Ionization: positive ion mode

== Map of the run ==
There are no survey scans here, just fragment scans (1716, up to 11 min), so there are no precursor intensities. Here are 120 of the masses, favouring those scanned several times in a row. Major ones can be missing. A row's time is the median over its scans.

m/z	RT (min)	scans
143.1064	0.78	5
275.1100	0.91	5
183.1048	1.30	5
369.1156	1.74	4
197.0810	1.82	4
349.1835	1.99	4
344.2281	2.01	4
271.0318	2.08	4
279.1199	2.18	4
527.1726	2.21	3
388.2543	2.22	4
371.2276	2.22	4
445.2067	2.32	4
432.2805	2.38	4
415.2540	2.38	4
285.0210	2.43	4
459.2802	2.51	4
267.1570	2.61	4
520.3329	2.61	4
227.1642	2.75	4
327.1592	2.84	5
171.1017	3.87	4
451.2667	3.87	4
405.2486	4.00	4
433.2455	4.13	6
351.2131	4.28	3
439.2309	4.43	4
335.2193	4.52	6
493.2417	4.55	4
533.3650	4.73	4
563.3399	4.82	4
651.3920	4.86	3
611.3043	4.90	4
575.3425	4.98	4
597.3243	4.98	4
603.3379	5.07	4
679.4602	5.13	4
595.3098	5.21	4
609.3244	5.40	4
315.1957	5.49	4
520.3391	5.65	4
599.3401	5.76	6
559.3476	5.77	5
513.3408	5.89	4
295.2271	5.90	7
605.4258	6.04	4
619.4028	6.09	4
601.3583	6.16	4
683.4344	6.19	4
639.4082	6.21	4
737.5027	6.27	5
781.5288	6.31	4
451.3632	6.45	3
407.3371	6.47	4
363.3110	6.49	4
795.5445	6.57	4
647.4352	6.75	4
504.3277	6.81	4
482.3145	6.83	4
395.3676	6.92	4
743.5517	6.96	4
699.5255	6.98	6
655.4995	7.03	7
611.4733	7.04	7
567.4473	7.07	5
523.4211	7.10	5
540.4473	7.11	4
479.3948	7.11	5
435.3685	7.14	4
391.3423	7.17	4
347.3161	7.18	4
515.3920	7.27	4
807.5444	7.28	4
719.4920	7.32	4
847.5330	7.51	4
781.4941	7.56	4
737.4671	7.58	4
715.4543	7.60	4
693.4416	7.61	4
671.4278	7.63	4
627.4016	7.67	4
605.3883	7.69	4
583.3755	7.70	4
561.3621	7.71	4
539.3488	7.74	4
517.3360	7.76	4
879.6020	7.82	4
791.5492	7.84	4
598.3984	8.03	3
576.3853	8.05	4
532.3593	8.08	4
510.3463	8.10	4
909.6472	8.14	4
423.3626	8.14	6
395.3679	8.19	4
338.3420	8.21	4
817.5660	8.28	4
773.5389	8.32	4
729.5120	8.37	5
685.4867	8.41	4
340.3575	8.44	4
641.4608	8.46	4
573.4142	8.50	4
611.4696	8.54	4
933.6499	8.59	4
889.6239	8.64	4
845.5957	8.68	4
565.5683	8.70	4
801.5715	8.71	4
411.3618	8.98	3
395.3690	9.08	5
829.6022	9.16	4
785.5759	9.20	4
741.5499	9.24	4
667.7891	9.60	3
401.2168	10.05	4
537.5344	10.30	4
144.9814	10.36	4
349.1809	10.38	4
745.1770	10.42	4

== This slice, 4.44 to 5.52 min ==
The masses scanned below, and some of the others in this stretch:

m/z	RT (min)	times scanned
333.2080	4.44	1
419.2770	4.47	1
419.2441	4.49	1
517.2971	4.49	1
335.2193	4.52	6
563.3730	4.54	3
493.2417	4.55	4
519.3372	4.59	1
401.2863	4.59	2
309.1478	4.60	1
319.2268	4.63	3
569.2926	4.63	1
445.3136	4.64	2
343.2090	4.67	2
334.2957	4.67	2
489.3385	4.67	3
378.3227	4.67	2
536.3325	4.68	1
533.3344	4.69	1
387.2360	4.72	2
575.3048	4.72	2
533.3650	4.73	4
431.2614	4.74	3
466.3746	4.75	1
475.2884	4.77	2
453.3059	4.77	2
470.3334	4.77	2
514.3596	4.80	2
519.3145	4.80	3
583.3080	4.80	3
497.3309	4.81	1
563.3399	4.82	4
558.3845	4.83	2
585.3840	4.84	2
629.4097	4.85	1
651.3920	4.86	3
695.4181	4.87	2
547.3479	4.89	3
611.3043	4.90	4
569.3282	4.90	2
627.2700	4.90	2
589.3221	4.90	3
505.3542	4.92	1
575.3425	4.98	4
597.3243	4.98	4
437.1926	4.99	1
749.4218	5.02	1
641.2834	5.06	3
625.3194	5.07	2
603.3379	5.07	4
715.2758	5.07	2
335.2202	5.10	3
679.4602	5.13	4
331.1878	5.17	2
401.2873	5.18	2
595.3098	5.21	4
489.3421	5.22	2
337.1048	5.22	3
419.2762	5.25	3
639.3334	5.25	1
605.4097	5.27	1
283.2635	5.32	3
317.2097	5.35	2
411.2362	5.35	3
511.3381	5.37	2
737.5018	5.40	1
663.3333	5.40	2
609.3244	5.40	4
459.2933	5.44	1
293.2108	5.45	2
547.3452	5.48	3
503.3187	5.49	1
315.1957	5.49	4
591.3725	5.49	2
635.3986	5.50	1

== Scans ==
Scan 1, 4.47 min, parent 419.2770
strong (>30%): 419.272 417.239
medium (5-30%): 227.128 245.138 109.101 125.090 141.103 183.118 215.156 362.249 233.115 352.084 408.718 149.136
Low-mass fragments fit 141.103 C7H13N2O+, 109.101 C8H13+.

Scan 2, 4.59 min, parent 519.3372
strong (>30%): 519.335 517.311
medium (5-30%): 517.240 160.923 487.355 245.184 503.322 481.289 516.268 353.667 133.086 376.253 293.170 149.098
Low-mass fragments fit 133.086 C6H13O3+. Commonly read as 133.086 (polyethylene glycol unit), though other structures fit.

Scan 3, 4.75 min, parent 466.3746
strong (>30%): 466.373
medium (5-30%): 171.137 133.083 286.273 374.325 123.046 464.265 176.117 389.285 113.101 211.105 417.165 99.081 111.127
Tentative composition C24H52NO7+.

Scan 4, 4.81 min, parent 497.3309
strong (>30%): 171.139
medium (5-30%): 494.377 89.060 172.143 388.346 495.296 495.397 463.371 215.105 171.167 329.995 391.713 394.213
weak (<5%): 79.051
Tentative composition C24H49O10+. A better scan would help confirm this.

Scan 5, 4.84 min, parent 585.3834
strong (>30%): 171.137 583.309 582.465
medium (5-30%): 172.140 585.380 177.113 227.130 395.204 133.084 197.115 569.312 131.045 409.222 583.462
Tentative composition C28H57O12+. A better scan would help confirm this. Some main peaks are unassigned, so the spectrum may be mixed.

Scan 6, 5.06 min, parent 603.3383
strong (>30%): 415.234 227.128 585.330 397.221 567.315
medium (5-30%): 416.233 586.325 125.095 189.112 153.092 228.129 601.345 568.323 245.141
Tentative composition C30H51O12+.
Peaks: m/z 567.315 C30H47O10+ (2 H2O lost) | m/z 415.234 C21H35O8+ | m/z 397.221 C21H33O7+ | m/z 227.128 C12H19O4+ | m/z 189.112 C9H17O4+ | m/z 153.092 C9H13O2+ | m/z 125.095 C8H13O+

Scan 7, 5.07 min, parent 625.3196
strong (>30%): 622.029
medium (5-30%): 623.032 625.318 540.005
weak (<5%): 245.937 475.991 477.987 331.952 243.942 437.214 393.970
Tentative composition C30H50NaO12+. Another ion of the same compound would help confirm this. Some main peaks are unassigned, so the spectrum may be mixed.

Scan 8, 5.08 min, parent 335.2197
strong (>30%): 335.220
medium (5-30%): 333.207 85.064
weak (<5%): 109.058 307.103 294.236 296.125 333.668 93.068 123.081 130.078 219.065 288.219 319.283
Tentative composition C20H31O4+. A better scan would help confirm this.

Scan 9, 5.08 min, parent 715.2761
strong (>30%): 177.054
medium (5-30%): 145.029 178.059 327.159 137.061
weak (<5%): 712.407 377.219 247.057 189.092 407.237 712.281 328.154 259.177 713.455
Tentative composition C40H43O12+. A better scan would help confirm this.
Ranked candidates for C40H42O12 [M+H]+: COc1cc(C=CC(=O)OCC(Cc2ccc(O)c(OC)c2)C(COC(=O)C=Cc2ccc(O)c(OC)c2)Cc2ccc(O)c(OC)c2)ccc1O 25% | COc1ccc(C=CC(=O)OCC(Cc2ccc(O)c(OC)c2)C(COC(=O)C=Cc2ccc(O)c(OC)c2)Cc2ccc(O)c(OC)c2)cc1O 6% | COc1cc(C=CC(=O)Oc2ccc(CC(CO)C(CO)Cc3ccc(OC(=O)C=Cc4ccc(O)c(OC)c4)c(OC)c3)cc2OC)ccc1O 3% | none of these 66%
Peaks: m/z 327.159 C20H23O4+ | m/z 177.054 C10H9O3+ | m/z 145.029 C9H5O2+

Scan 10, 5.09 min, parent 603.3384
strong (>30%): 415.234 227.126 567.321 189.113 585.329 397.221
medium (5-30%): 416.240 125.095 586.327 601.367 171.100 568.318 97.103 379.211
Tentative composition C30H51O12+. Another ion of the same compound would help confirm this.
Peaks: m/z 415.234 C21H35O8+ | m/z 397.221 C21H33O7+ | m/z 379.211 C21H31O6+ | m/z 227.126 C12H19O4+ | m/z 189.113 C9H17O4+ | m/z 171.100 C9H15O3+ | m/z 125.095 C8H13O+

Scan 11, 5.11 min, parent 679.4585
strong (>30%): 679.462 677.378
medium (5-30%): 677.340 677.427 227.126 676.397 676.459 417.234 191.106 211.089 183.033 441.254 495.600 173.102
Tentative composition C33H68NaO12+. Another ion of the same compound would help confirm this.

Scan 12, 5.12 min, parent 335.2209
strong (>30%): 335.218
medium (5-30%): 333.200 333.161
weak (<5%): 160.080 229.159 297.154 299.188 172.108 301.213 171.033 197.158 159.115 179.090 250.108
Tentative composition C18H32NaO4+. A better scan would help confirm this.

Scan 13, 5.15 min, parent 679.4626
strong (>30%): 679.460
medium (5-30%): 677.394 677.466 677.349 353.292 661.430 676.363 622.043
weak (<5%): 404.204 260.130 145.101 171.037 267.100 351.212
Tentative composition C33H68NaO12+. Another ion of the same compound would help confirm this.

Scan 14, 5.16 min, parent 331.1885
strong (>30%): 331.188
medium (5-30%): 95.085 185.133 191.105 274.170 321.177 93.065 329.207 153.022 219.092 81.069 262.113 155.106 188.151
Tentative composition C18H28NaO4+.

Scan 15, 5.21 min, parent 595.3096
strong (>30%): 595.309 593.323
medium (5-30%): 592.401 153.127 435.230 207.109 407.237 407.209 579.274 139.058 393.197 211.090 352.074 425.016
Tentative composition C30H44N4NaO7+. Another ion of the same compound would help confirm this.
Peaks: m/z 595.309 C30H44N4NaO7+ precursor | m/z 393.197 C27H25N2O+ | m/z 153.127 C10H17O+

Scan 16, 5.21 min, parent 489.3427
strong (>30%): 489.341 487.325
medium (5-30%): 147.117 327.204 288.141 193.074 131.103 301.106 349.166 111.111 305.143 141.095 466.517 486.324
Tentative composition C26H49O8+.

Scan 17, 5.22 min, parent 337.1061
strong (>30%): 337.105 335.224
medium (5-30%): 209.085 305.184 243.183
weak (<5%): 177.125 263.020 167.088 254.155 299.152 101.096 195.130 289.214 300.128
Tentative composition C18H18NaO5+. A better scan would help confirm this.

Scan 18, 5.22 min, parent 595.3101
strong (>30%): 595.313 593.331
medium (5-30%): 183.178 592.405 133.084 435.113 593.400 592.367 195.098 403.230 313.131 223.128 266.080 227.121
Tentative composition C30H44N4NaO7+. Another ion of the same compound would help confirm this.
Peaks: m/z 595.313 C30H44N4NaO7+ precursor | m/z 403.230 C19H32N4NaO4+ | m/z 313.131 C19H18N2NaO+ | m/z 266.080 C16H12NO3+ | m/z 223.128 C8H19N2O5+ | m/z 195.098 C6H15N2O5+

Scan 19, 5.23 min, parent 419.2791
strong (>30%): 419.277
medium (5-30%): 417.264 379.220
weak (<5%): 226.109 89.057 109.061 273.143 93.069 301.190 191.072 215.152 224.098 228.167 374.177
Tentative composition C25H39O5+.

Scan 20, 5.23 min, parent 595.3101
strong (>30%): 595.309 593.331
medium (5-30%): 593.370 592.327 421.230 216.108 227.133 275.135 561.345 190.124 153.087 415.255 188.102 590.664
Tentative composition C30H44N4NaO7+. Another ion of the same compound would help confirm this.

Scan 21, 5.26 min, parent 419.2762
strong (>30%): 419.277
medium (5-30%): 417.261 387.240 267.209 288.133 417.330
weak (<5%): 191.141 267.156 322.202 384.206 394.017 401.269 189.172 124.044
Not annotated.

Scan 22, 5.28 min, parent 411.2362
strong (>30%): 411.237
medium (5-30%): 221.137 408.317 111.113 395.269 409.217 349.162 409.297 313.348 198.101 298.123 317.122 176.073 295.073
Tentative composition C22H35O7+. A better scan would help confirm this.

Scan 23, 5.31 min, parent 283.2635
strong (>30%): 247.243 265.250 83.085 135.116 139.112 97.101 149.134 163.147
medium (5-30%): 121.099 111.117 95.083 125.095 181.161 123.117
The ion is C18H35O2+. A better scan would help confirm this.

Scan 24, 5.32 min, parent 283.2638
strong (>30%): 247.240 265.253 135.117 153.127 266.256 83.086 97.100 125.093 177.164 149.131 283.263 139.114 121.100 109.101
The ion is C18H35O2+. A better scan would help confirm this.

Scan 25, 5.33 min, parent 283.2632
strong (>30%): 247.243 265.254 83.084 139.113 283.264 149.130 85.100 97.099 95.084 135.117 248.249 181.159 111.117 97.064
The ion is C18H35O2+. A better scan would help confirm this.

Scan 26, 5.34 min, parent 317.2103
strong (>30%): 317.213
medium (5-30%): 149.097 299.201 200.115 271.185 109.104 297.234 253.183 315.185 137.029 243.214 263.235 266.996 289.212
Low-mass fragments fit 149.097 C10H13O+.

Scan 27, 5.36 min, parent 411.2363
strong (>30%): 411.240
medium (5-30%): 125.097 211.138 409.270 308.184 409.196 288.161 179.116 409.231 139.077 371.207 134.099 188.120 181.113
Tentative composition C22H35O7+. A better scan would help confirm this.

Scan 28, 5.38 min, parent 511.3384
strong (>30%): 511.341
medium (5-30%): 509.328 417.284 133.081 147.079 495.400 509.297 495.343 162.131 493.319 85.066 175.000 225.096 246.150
Tentative composition C30H48NaO5+. A better scan would help confirm this.

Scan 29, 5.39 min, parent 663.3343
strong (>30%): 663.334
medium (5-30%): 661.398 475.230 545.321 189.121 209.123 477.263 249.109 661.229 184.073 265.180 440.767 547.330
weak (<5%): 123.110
Tentative composition C33H52NaO12+. A better scan would help confirm this.

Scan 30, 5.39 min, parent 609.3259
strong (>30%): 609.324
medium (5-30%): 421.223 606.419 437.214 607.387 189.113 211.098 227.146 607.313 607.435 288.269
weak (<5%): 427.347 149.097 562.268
Tentative composition C30H50NaO11+. Another ion of the same compound would help confirm this.

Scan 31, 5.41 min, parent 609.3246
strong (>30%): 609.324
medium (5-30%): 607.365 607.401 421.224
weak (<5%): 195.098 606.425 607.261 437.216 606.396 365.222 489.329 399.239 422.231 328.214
Tentative composition C30H50NaO11+. Another ion of the same compound would help confirm this.

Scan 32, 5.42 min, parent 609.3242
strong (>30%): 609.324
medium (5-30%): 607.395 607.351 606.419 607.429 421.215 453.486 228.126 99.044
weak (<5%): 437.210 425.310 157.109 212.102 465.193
Tentative composition C30H50NaO11+. Another ion of the same compound would help confirm this.

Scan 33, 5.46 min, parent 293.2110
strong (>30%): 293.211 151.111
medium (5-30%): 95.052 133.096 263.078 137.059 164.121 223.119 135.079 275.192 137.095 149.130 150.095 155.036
Ion C18H29O3+, likely [M+H]+ of C18H28O3; structure open.

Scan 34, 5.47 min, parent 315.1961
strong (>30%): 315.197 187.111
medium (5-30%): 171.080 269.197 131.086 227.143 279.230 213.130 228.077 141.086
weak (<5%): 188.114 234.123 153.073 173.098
Tentatively CC(C)c1ccc2c(c1)C(=O)CC1C(C)(C(=O)O)CCCC21C or a related isomer (C20H26O3, [M+H]+). Class: Prenol lipids.
Ranked candidates for C20H26O3 [M+H]+: CC(C)c1ccc2c(c1)C(=O)CC1C(C)(C(=O)O)CCCC21C 45% | none of these 55%
Peaks: m/z 315.197 C20H27O3+ precursor | m/z 227.143 C16H19O+ (C4H8O2 lost) | m/z 187.111 C13H15O+ | m/z 171.080 C12H11O+ | m/z 131.086 C10H11+

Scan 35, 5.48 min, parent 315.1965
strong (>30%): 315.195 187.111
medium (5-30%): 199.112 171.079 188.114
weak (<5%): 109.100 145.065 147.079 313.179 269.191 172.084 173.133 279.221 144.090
Tentatively CC(C)c1ccc2c(c1)C(=O)CC1C(C)(C(=O)O)CCCC21C or a related isomer (C20H26O3, [M+H]+). Class: Prenol lipids.
Ranked candidates for C20H26O3 [M+H]+: CC(C)c1ccc2c(c1)C(=O)CC1C(C)(C(=O)O)CCCC21C 45% | CC(C)c1ccc2c(c1)C(=O)C(O)C1C(C)(C=O)CCCC21C 8% | CCc1c(C)ccc2c1C(=O)CC1C(C)(C(=O)O)CCCC21C 3% | none of these 44%
Peaks: m/z 315.195 C20H27O3+ precursor | m/z 199.112 C14H15O+ | m/z 187.111 C13H15O+ | m/z 147.079 C10H11O+ | m/z 145.065 C10H9O+ | m/z 109.100 C8H13+

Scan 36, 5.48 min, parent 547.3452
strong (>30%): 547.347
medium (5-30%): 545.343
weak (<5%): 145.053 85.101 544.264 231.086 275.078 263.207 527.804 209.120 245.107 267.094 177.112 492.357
Low-mass fragments fit 85.101 C6H13+.

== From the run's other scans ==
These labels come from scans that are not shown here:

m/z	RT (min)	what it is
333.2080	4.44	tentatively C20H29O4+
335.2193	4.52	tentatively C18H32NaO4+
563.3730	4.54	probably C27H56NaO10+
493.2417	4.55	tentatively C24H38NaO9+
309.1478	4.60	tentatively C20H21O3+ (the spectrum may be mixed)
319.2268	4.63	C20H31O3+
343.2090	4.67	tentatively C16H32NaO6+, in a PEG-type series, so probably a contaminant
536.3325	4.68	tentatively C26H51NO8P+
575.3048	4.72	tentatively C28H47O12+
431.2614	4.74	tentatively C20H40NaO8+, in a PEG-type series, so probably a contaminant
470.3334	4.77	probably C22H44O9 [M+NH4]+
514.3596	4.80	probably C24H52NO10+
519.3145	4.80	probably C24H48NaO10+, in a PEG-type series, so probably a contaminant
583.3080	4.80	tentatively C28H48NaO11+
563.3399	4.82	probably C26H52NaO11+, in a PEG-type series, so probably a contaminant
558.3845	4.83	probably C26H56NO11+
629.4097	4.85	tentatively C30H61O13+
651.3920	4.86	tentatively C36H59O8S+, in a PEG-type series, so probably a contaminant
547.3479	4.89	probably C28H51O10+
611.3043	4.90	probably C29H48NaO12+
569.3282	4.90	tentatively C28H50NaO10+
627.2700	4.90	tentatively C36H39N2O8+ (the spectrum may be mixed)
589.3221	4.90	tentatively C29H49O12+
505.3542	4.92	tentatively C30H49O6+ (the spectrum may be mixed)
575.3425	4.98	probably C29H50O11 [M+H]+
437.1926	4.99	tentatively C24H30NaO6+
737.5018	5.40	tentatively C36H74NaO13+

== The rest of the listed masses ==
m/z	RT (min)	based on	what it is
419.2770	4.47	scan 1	unlabelled
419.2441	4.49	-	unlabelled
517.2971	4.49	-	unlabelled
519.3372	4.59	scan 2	unlabelled
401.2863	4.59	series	likely a PEG-type polymer or detergent, one of a series with steps of C2H4O
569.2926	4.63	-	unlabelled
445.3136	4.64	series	likely a PEG-type polymer or detergent, one of a series with steps of C2H4O
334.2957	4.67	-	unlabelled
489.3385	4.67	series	likely a PEG-type polymer or detergent, one of a series with steps of C2H4O
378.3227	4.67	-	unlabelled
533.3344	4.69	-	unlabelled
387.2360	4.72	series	likely a PEG-type polymer or detergent, one of a series with steps of C2H4O
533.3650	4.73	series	likely a PEG-type polymer or detergent, one of a series with steps of C2H4O
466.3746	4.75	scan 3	tentatively C24H52NO7+
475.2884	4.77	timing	probably [M+Na]+ of the molecule that gives 470.3334 (C22H44O9)
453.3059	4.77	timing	probably [M+H]+ of the molecule that gives 470.3334 (C22H44O9)
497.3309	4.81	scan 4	tentatively C24H49O10+
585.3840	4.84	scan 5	tentatively C28H57O12+ (the spectrum may be mixed)
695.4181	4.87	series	likely a PEG-type polymer or detergent, one of a series with steps of C2H4O
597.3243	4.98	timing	probably [M+Na]+ of the molecule that gives 575.3425 (C29H50O11)
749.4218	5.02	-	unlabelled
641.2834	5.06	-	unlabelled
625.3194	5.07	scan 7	tentatively C30H50NaO12+ (the spectrum may be mixed)
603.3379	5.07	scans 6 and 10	tentatively C30H51O12+
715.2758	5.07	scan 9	tentatively C40H43O12+
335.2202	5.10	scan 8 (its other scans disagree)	tentatively C20H31O4+
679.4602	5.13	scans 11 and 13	tentatively C33H68NaO12+
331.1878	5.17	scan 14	tentatively C18H28NaO4+
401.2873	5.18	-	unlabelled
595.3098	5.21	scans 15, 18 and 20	tentatively C30H44N4NaO7+
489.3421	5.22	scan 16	tentatively C26H49O8+
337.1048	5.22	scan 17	tentatively C18H18NaO5+
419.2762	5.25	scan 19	tentatively C25H39O5+
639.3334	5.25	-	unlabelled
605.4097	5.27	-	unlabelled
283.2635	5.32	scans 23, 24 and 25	probably C18H35O2+
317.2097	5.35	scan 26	unlabelled
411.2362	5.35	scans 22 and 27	tentatively C22H35O7+
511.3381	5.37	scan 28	tentatively C30H48NaO5+
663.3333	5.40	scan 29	tentatively C33H52NaO12+
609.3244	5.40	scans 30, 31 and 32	tentatively C30H50NaO11+
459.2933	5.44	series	likely a PEG-type polymer or detergent, one of a series with steps of C2H4O
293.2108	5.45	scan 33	probably C18H28O3 [M+H]+
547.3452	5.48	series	likely a PEG-type polymer or detergent, one of a series with steps of C2H4O
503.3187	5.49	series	likely a PEG-type polymer or detergent, one of a series with steps of C2H4O
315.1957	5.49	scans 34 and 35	tentatively CC(C)c1ccc2c(c1)C(=O)CC1C(C)(C(=O)O)CCCC21C or an isomer, C20H26O3 [M+H]+
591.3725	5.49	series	likely a PEG-type polymer or detergent, one of a series with steps of C2H4O
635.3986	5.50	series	likely a PEG-type polymer or detergent, one of a series with steps of C2H4O

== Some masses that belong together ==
- At 4.77 min, 3 masses probably come from one molecule, C22H44O9: 470.3334 [M+NH4]+, 453.3059 [M+H]+ and 475.2884 [M+Na]+.
- At 4.98 min, 2 masses probably come from one molecule, C29H50O11: 575.3425 [M+H]+ and 597.3243 [M+Na]+.